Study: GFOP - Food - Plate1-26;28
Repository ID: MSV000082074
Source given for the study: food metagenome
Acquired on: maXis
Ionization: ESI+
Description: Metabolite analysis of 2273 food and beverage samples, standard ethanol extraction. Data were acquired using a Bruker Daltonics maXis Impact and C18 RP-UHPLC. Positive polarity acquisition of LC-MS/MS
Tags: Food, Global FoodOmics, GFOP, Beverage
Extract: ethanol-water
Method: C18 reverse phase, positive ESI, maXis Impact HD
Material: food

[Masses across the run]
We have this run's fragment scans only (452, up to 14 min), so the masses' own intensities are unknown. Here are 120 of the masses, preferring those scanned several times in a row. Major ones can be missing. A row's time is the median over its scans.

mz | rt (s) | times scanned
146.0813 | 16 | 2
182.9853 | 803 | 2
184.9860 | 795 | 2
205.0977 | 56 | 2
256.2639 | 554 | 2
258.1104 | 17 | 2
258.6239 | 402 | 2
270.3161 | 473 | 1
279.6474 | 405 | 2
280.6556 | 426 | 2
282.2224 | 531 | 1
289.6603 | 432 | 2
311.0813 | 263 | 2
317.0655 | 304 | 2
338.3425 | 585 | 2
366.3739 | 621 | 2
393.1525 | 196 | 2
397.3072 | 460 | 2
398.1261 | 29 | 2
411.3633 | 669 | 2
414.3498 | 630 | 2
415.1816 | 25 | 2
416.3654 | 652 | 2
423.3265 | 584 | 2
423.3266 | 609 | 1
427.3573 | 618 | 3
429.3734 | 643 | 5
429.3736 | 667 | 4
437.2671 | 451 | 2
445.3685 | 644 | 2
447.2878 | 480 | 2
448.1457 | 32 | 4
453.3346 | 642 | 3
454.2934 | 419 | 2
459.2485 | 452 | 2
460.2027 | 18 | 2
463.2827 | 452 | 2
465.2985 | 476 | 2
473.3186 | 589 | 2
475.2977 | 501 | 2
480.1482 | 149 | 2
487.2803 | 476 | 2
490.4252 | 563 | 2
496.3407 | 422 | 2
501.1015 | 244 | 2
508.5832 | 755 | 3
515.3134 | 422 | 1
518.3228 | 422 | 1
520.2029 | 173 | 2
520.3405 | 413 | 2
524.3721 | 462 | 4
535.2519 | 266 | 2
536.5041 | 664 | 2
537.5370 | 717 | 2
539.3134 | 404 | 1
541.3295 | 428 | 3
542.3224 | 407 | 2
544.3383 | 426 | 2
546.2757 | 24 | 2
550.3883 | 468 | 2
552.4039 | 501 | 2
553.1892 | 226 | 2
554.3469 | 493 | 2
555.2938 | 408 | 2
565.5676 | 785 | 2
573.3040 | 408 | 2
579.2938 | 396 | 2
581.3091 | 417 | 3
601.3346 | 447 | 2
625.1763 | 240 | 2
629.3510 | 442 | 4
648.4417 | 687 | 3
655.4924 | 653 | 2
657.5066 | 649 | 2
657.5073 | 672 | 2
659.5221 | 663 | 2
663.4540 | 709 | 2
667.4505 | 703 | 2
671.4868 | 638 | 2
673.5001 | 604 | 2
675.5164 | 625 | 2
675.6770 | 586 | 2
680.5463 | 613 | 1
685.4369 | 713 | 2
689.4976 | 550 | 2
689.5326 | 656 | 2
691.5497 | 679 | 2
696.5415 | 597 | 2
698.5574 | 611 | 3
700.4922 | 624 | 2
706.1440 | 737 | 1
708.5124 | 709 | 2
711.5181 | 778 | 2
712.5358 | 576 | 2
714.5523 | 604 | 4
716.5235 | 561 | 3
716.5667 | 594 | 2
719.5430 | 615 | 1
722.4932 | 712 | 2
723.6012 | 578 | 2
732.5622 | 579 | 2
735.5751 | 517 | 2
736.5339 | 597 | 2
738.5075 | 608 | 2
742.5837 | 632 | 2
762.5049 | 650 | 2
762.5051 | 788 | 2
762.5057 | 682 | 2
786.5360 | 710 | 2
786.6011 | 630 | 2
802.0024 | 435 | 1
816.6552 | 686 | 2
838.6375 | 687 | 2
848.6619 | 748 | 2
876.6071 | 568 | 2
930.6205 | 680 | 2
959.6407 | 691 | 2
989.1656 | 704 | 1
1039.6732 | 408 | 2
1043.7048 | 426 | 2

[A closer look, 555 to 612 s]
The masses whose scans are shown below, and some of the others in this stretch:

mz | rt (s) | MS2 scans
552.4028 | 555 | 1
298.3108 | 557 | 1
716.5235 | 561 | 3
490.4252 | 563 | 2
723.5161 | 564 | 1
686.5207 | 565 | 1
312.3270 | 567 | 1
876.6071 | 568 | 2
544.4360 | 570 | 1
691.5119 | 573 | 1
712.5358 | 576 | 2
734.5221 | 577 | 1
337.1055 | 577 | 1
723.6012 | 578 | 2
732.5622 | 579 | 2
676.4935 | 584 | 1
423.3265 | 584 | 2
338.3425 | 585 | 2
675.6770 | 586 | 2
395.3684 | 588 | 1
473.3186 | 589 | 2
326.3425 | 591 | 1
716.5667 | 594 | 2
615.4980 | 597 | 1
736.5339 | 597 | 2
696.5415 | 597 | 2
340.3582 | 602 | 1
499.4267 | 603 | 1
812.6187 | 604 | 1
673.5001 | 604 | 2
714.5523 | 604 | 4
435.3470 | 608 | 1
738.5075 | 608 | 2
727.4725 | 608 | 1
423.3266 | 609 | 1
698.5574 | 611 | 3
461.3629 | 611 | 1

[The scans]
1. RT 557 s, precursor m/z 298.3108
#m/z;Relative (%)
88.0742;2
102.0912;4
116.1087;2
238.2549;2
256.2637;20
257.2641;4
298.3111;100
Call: Likely formula C19H39NO ([M+H]+, ion C19H40NO+).
Peak assignments: 102.0912 = C5H12NO+; 256.2637 = C16H34NO+; 298.3111 = C19H40NO+ (precursor)

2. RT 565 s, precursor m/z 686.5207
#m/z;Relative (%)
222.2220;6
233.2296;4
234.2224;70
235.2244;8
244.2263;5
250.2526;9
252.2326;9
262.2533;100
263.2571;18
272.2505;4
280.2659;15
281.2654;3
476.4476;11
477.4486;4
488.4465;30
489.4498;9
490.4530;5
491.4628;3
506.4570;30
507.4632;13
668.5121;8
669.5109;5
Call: A weak lead: HexCer 32:2;O3, C38H71NO9, [M+H]+.
Peak assignments: 222.2220 = C15H28N+; 234.2224 = C16H28N+; 250.2526 = C17H32N+; 252.2326 = C16H30NO+; 262.2533 = C18H32N+; 476.4476 = C31H58NO2+; 488.4465 = C32H58NO2+; 506.4570 = C32H60NO3+; 668.5121 = C38H70NO8+

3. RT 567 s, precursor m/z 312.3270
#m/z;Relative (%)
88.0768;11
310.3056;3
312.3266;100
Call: Likely formula C20H41NO ([M+H]+, ion C20H42NO+). A better scan would help confirm this.
Peak assignments: 88.0768 = C4H10NO+; 312.3266 = C20H42NO+ (precursor)
Candidates for C20H41NO [M+H]+, with the chance of each: N-hexadecylbutanamide, CCCCCCCCCCCCCCCCNC(=O)CCC 0.07; N-hexadecyl-2-methylpropanamide, CCCCCCCCCCCCCCCCNC(=O)C(C)C 0.04; not listed 0.89

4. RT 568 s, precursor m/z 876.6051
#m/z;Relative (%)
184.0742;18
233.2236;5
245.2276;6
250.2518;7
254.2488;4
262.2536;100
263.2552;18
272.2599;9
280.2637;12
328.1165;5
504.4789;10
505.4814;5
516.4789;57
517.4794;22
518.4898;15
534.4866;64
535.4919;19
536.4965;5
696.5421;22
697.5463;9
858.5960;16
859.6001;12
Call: A weak lead: Hex2Cer 34:2;O3, C46H85NO14, [M+H]+.
Peak assignments: 245.2276 = C18H29+; 262.2536 = C18H32N+; 280.2637 = C18H34NO+; 504.4789 = C33H62NO2+; 516.4789 = C34H62NO2+; 696.5421 = C40H74NO8+; 858.5960 = C46H84NO13+; 859.6001 = C46H85NO13+•

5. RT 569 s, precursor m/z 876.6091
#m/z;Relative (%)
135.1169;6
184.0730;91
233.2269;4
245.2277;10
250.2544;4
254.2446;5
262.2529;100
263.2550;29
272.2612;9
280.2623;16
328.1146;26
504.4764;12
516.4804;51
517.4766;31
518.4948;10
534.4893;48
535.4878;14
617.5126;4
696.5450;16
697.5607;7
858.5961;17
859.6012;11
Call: Mass differences fit H2O to 858.5961, C6H12O6 to 696.5450. Small ions: 135.1169 C10H15+. Formula: undetermined. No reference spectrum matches.

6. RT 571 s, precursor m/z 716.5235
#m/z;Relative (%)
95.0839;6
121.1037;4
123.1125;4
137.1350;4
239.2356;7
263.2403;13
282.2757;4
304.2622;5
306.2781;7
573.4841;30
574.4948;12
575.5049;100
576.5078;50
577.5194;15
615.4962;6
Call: PE 34:2, C39H74NO8P, [M+H]+; phosphatidylethanolamine by its class-specific fragments.
Peak assignments: 574.4948 = C33H69NO4P+; 575.5049 = C37H67O4+; 577.5194 = C37H69O4+

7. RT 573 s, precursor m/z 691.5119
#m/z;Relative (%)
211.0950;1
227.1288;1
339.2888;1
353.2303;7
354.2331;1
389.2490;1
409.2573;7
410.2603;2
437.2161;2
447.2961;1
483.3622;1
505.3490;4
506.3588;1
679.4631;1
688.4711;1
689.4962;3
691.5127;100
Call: Best ion formula, uncertain: C39H72NaO8+.
Peak assignments: 211.0950 = C9H16NaO4+; 227.1288 = C12H19O4+; 339.2888 = C21H39O3+; 353.2303 = C18H34NaO5+; 409.2573 = C21H38NaO6+; 437.2161 = C21H34NaO8+; 447.2961 = C23H43O8+; 505.3490 = C28H50NaO6+; 691.5127 = C39H72NaO8+ (precursor)

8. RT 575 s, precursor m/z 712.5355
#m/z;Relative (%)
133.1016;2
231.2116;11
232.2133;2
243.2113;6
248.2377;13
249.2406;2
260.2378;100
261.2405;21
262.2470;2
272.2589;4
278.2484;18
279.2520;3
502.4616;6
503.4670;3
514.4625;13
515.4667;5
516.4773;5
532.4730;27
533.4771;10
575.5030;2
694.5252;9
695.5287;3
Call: A weak lead: HexCer 34:3;O3, C40H73NO9, [M+H]+.
Peak assignments: 231.2116 = C17H27+; 243.2113 = C18H27+; 248.2377 = C17H30N+; 260.2378 = C18H30N+; 272.2589 = C16H34NO2+; 278.2484 = C18H32NO+; 502.4616 = C33H60NO2+; 514.4625 = C34H60NO2+; 516.4773 = C34H62NO2+; 532.4730 = C34H62NO3+; 694.5252 = C40H72NO8+

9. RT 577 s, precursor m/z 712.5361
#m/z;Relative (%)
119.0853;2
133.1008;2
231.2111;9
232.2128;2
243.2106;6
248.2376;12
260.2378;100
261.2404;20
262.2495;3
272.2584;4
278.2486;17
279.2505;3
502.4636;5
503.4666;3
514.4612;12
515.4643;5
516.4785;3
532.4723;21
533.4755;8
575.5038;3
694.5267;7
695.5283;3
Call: A weak lead: HexCer 34:3;O3, C40H73NO9, [M+H]+.
Peak assignments: 231.2111 = C17H27+; 243.2106 = C18H27+; 248.2376 = C17H30N+; 260.2378 = C18H30N+; 272.2584 = C16H34NO2+; 278.2486 = C18H32NO+; 502.4636 = C33H60NO2+; 514.4612 = C34H60NO2+; 532.4723 = C34H62NO3+; 694.5267 = C40H72NO8+

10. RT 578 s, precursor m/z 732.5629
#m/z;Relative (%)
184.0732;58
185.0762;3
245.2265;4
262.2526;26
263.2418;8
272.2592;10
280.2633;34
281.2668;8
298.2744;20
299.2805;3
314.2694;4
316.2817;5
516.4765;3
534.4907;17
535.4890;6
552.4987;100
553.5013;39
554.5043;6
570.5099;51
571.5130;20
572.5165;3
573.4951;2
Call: Mass differences fit C6H10O5 to 570.5099, C6H12O6 to 552.4987. Formula: undetermined. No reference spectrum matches.

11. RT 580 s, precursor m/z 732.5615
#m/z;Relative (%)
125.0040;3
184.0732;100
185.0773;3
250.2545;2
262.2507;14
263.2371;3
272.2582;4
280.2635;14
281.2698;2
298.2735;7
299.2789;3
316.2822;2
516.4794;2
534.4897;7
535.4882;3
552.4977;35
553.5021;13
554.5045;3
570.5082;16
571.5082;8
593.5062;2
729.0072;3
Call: Mass differences fit C6H10O5 to 570.5082, C6H12O6 to 552.4977. Formula: undetermined. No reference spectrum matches.

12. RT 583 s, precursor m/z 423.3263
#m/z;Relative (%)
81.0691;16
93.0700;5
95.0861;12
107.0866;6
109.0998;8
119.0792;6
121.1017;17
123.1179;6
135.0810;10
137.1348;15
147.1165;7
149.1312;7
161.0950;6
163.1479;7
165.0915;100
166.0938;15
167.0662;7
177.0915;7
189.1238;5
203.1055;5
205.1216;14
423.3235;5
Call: Ion formula C29H43O2+; adduct and structure open. Class: Prenol lipids. A better scan would help confirm this.
Peak assignments: 81.0691 = C6H9+; 93.0700 = C7H9+; 95.0861 = C7H11+; 107.0866 = C8H11+; 121.1017 = C9H13+; 123.1179 = C9H15+; 135.0810 = C9H11O+; 147.1165 = C11H15+; 163.1479 = C12H19+; 165.0915 = C10H13O2+; 177.0915 = C11H13O2+; 205.1216 = C13H17O2+; 423.3235 = C29H43O2+ (precursor)
Candidates, with the chance of each: CC(C)=CCCC(C)=CC=CC(C)=CCCC1(C)CCc2c(C)c(O)c(C)c(C)c2O1 as [M+H]+ 0.20; Vatiquinone, CC(C)=CCCC(C)=CCCC(C)=CCCC(C)(O)CCC1=C(C)C(=O)C(C)=C(C)C1=O as [M+H-H2O]+ 0.19; not listed 0.61

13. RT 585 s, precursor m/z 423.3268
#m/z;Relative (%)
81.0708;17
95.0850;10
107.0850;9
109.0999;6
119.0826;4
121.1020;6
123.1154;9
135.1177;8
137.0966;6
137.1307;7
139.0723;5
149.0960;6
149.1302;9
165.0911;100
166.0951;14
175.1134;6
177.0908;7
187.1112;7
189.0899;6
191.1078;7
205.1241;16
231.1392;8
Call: Best ion formula, uncertain: C29H43O2+. Class: Prenol lipids.
Peak assignments: 81.0708 = C6H9+; 95.0850 = C7H11+; 107.0850 = C8H11+; 121.1020 = C9H13+; 135.1177 = C10H15+; 137.0966 = C9H13O+; 149.0960 = C10H13O+; 165.0911 = C10H13O2+; 177.0908 = C11H13O2+; 187.1112 = C13H15O+; 191.1078 = C12H15O2+; 231.1392 = C15H19O2+
Candidates, with the chance of each: Vatiquinone, CC(C)=CCCC(C)=CCCC(C)=CCCC(C)(O)CCC1=C(C)C(=O)C(C)=C(C)C1=O as [M+H-H2O]+ 0.07; CC(C=CC1C(C)CCCC1(C)C)=CC=CC1(C)CCc2c(C)c(O)c(C)c(C)c2O1 as [M+H]+ 0.06; CC(C)=CCCC(C)=CCCC(C)=CC=CC1(C)CCc2c(C)c(O)c(C)c(C)c2O1 as [M+H]+ (in silico) 0.04; not listed 0.83

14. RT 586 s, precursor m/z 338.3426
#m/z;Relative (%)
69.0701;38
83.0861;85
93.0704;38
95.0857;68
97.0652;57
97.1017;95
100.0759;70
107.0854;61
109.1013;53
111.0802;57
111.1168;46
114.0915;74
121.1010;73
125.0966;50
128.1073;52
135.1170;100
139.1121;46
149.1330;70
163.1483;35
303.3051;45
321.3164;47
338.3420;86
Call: Ion formula C22H44NO+; adduct and structure open. Class: Fatty Acyls.
Peak assignments: 69.0701 = C5H9+; 83.0861 = C6H11+; 93.0704 = C7H9+; 95.0857 = C7H11+; 97.0652 = C6H9O+; 97.1017 = C7H13+; 100.0759 = C5H10NO+; 107.0854 = C8H11+; 109.1013 = C8H13+; 111.0802 = C7H11O+; 111.1168 = C8H15+; 114.0915 = C6H12NO+; 121.1010 = C9H13+; 125.0966 = C8H13O+; 128.1073 = C7H14NO+; 135.1170 = C10H15+; 139.1121 = C9H15O+; 149.1330 = C11H17+; 163.1483 = C12H19+; 303.3051 = C22H39+; 321.3164 = C22H41O+; 338.3420 = C22H44NO+ (precursor)

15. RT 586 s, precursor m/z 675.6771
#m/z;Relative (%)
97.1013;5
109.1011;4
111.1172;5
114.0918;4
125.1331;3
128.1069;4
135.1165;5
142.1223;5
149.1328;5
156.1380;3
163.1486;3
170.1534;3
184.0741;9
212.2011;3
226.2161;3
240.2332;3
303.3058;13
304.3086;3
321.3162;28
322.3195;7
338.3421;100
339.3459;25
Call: Ion formula C44H87N2O2+; adduct and structure open.
Peak assignments: 97.1013 = C7H13+; 111.1172 = C8H15+; 114.0918 = C6H12NO+; 128.1069 = C7H14NO+; 135.1165 = C10H15+; 142.1223 = C8H16NO+; 149.1328 = C11H17+; 303.3058 = C22H39+; 321.3162 = C22H41O+; 338.3421 = C22H44NO+

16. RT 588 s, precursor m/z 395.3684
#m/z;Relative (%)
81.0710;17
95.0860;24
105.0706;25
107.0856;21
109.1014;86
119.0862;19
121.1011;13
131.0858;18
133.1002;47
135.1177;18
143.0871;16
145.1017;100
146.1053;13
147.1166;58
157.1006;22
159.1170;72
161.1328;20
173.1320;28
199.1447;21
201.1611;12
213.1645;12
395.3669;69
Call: Best ion formula, uncertain: C29H47+. Class: Steroids and steroid derivatives.
Peak assignments: 95.0860 = C7H11+; 105.0706 = C8H9+; 107.0856 = C8H11+; 109.1014 = C8H13+; 119.0862 = C9H11+; 121.1011 = C9H13+; 131.0858 = C10H11+; 135.1177 = C10H15+; 145.1017 = C11H13+; 147.1166 = C11H15+; 157.1006 = C12H13+; 159.1170 = C12H15+; 161.1328 = C12H17+; 173.1320 = C13H17+; 213.1645 = C16H21+; 395.3669 = C29H47+ (precursor)
Candidates, with the chance of each: Ikshusterol, CCC(CCC(C)C1CCC2C3C(O)C=C4CC(O)CCC4(C)C3CCC12C)C(C)C as [M+H-2H2O]+ 0.19; Stigmast-4-ene-3,6-diol, CCC(CCC(C)C1CCC2C3CC(O)C4=CC(O)CCC4(C)C3CCC12C)C(C)C as [M+H-2H2O]+ 0.04; CCC(CCC(C)C1CCC2C3C=CC4=CC=CCC4(C)C3CCC12C)C(C)C as [M+H]+ 0.04; not listed 0.73

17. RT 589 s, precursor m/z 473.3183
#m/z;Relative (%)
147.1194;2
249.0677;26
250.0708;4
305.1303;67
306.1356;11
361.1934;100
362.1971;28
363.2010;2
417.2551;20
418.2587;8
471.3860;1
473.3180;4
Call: Likely formula C29H45O3P ([M+H]+, ion C29H46O3P+). Class: Benzene and substituted derivatives.
Peak assignments: 249.0677 = C13H14O3P+; 305.1303 = C17H22O3P+; 361.1934 = C21H30O3P+; 417.2551 = C25H38O3P+; 473.3180 = C29H46O3P+ (precursor)
Candidates for C29H45O3P [M+H]+, with the chance of each: CC(C)(C)c1ccc(OP(C)(=O)Oc2ccc(C(C)(C)C)cc2C(C)(C)C)c(C(C)(C)C)c1 0.25; bis(2,4-ditert-butylphenyl) methyl phosphite, COP(Oc1ccc(C(C)(C)C)cc1C(C)(C)C)Oc1ccc(C(C)(C)C)cc1C(C)(C)C 0.14; Cc1cc(C(C)(C)C)c(OP(O)Oc2ccc(C(C)(C)C)cc2C(C)(C)C)c(C(C)(C)C)c1 0.11; not listed 0.50

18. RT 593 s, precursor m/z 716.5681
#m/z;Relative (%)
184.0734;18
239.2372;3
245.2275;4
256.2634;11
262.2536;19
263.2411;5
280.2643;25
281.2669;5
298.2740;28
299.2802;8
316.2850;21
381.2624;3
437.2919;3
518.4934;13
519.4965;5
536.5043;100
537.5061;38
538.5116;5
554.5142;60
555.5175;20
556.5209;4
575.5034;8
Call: Likely formula C40H77NO9 ([M+H]+, ion C40H78NO9+). Class: Fatty Acyls.
Peak assignments: 256.2634 = C16H34NO+; 262.2536 = C18H32N+; 280.2643 = C18H34NO+; 298.2740 = C18H36NO2+; 316.2850 = C18H38NO3+; 518.4934 = C34H64NO2+; 536.5043 = C34H66NO3+; 554.5142 = C34H68NO4+; 575.5034 = C37H67O4+

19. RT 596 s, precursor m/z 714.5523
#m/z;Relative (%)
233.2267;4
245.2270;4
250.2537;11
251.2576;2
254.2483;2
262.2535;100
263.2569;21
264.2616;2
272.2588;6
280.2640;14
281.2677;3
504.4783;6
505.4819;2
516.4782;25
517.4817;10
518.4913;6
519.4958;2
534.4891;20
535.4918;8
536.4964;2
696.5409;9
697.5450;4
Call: A weak lead: HexCer 34:2;O3, C40H75NO9, [M+H]+.
Peak assignments: 233.2267 = C17H29+; 245.2270 = C18H29+; 250.2537 = C17H32N+; 262.2535 = C18H32N+; 272.2588 = C16H34NO2+; 280.2640 = C18H34NO+; 504.4783 = C33H62NO2+; 516.4782 = C34H62NO2+; 534.4891 = C34H64NO3+; 696.5409 = C40H74NO8+

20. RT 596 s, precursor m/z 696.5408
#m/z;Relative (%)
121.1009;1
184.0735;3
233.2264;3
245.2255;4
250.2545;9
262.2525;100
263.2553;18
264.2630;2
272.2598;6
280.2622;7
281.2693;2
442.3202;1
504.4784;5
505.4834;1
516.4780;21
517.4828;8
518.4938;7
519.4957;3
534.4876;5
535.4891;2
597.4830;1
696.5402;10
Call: Likely formula C40H73NO8 ([M+H]+, ion C40H74NO8+). Class: Sphingolipids.
Peak assignments: 262.2525 = C18H32N+; 272.2598 = C16H34NO2+; 504.4784 = C33H62NO2+; 516.4780 = C34H62NO2+; 518.4938 = C34H64NO2+; 534.4876 = C34H64NO3+

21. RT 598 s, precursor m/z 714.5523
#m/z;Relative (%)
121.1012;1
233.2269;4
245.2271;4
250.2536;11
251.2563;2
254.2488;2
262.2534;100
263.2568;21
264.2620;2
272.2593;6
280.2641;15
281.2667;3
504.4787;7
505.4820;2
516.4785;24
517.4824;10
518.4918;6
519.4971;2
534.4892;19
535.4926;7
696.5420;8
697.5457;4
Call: A weak lead: HexCer 34:2;O3, C40H75NO9, [M+H]+.
Peak assignments: 233.2269 = C17H29+; 250.2536 = C17H32N+; 262.2534 = C18H32N+; 272.2593 = C16H34NO2+; 280.2641 = C18H34NO+; 504.4787 = C33H62NO2+; 516.4785 = C34H62NO2+; 534.4892 = C34H64NO3+; 696.5420 = C40H74NO8+

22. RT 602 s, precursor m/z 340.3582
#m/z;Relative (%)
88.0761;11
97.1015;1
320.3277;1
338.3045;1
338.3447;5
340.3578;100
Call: Best ion formula, uncertain: C22H46NO+.
Peak assignments: 88.0761 = C4H10NO+; 97.1015 = C7H13+; 340.3578 = C22H46NO+ (precursor)
Candidates for C22H45NO [M+H]+, with the chance of each: Docosanamide, CCCCCCCCCCCCCCCCCCCCCC(N)=O 0.33; 4-octadecylmorpholine, CCCCCCCCCCCCCCCCCCN1CCOCC1 0.04; not listed 0.63

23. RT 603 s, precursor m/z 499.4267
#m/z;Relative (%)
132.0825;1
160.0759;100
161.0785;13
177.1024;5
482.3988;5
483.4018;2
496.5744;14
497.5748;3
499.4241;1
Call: [M+H]+ of C32H54N2O2; probably N-behenoyl-5-hydroxytryptamide, CCCCCCCCCCCCCCCCCCCCCC(=O)NCCc1c[nH]c2ccc(O)cc12 or a near isomer. Class: Indoles and derivatives.
Peak assignments: 160.0759 = C10H10NO+; 177.1024 = C10H13N2O+; 482.3988 = C32H52NO2+; 499.4241 = C32H55N2O2+ (precursor)

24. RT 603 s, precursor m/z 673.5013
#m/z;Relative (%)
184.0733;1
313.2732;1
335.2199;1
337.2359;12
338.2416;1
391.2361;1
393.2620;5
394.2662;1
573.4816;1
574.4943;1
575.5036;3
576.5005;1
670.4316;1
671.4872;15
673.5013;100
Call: Best ion formula, uncertain: C39H70NaO7+.
Peak assignments: 313.2732 = C19H37O3+; 335.2199 = C18H32NaO4+; 337.2359 = C18H34NaO4+; 393.2620 = C21H38NaO5+; 673.5013 = C39H70NaO7+ (precursor)

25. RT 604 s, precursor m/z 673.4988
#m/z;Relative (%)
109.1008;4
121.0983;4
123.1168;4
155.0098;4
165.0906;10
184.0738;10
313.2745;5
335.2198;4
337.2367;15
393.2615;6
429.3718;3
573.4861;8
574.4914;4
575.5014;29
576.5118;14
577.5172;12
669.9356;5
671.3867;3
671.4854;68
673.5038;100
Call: Small ions: 123.1168 C9H15+, 109.1008 C8H13+. Formula: undetermined. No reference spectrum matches.

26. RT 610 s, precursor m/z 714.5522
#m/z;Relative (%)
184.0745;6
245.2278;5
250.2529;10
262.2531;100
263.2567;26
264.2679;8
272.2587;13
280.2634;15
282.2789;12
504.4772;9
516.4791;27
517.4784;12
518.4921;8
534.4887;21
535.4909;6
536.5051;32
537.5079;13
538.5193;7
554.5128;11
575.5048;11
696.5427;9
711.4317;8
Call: A weak lead: HexCer 34:2;O3, C40H75NO9, [M+H]+.
Peak assignments: 250.2529 = C17H32N+; 262.2531 = C18H32N+; 272.2587 = C16H34NO2+; 280.2634 = C18H34NO+; 282.2789 = C18H36NO+; 504.4772 = C33H62NO2+; 516.4791 = C34H62NO2+; 517.4784 = C38H61+; 518.4921 = C34H64NO2+; 534.4887 = C34H64NO3+; 536.5051 = C34H66NO3+; 538.5193 = C34H68NO3+; 575.5048 = C37H67O4+; 696.5427 = C40H74NO8+

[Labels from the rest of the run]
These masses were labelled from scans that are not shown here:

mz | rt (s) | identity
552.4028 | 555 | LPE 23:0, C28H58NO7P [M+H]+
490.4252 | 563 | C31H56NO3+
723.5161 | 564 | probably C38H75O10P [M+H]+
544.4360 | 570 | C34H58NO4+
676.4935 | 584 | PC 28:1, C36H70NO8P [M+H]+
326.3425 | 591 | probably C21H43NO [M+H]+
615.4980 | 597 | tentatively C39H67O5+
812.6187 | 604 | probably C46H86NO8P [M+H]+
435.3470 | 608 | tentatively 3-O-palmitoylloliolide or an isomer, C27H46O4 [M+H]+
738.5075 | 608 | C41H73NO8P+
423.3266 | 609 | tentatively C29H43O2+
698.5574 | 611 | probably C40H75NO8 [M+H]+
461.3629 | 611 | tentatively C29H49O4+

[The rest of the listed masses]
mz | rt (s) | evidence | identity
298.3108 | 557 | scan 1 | probably C19H39NO [M+H]+
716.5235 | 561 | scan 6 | PE 34:2, C39H74NO8P [M+H]+
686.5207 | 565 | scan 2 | tentatively HexCer 32:2;O3, C38H71NO9 [M+H]+
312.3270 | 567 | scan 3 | probably C20H41NO [M+H]+
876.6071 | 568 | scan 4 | tentatively Hex2Cer 34:2;O3, C46H85NO14 [M+H]+
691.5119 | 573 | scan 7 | tentatively C39H72NaO8+
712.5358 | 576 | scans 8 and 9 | tentatively HexCer 34:3;O3, C40H73NO9 [M+H]+
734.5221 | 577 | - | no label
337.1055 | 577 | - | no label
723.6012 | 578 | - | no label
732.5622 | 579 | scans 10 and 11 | no label
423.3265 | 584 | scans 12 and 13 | probably C29H43O2+
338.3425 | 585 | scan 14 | C22H44NO+
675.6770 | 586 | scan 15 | C44H87N2O2+
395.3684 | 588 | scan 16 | tentatively C29H47+
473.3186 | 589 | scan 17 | probably C29H45O3P [M+H]+
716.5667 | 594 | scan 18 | probably C40H77NO9 [M+H]+
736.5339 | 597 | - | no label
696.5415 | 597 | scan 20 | probably C40H73NO8 [M+H]+
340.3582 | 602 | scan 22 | tentatively C22H46NO+
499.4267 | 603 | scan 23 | likely N-behenoyl-5-hydroxytryptamide or an isomer, C32H54N2O2 [M+H]+
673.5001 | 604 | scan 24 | tentatively C39H70NaO7+
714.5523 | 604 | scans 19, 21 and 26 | tentatively HexCer 34:2;O3, C40H75NO9 [M+H]+
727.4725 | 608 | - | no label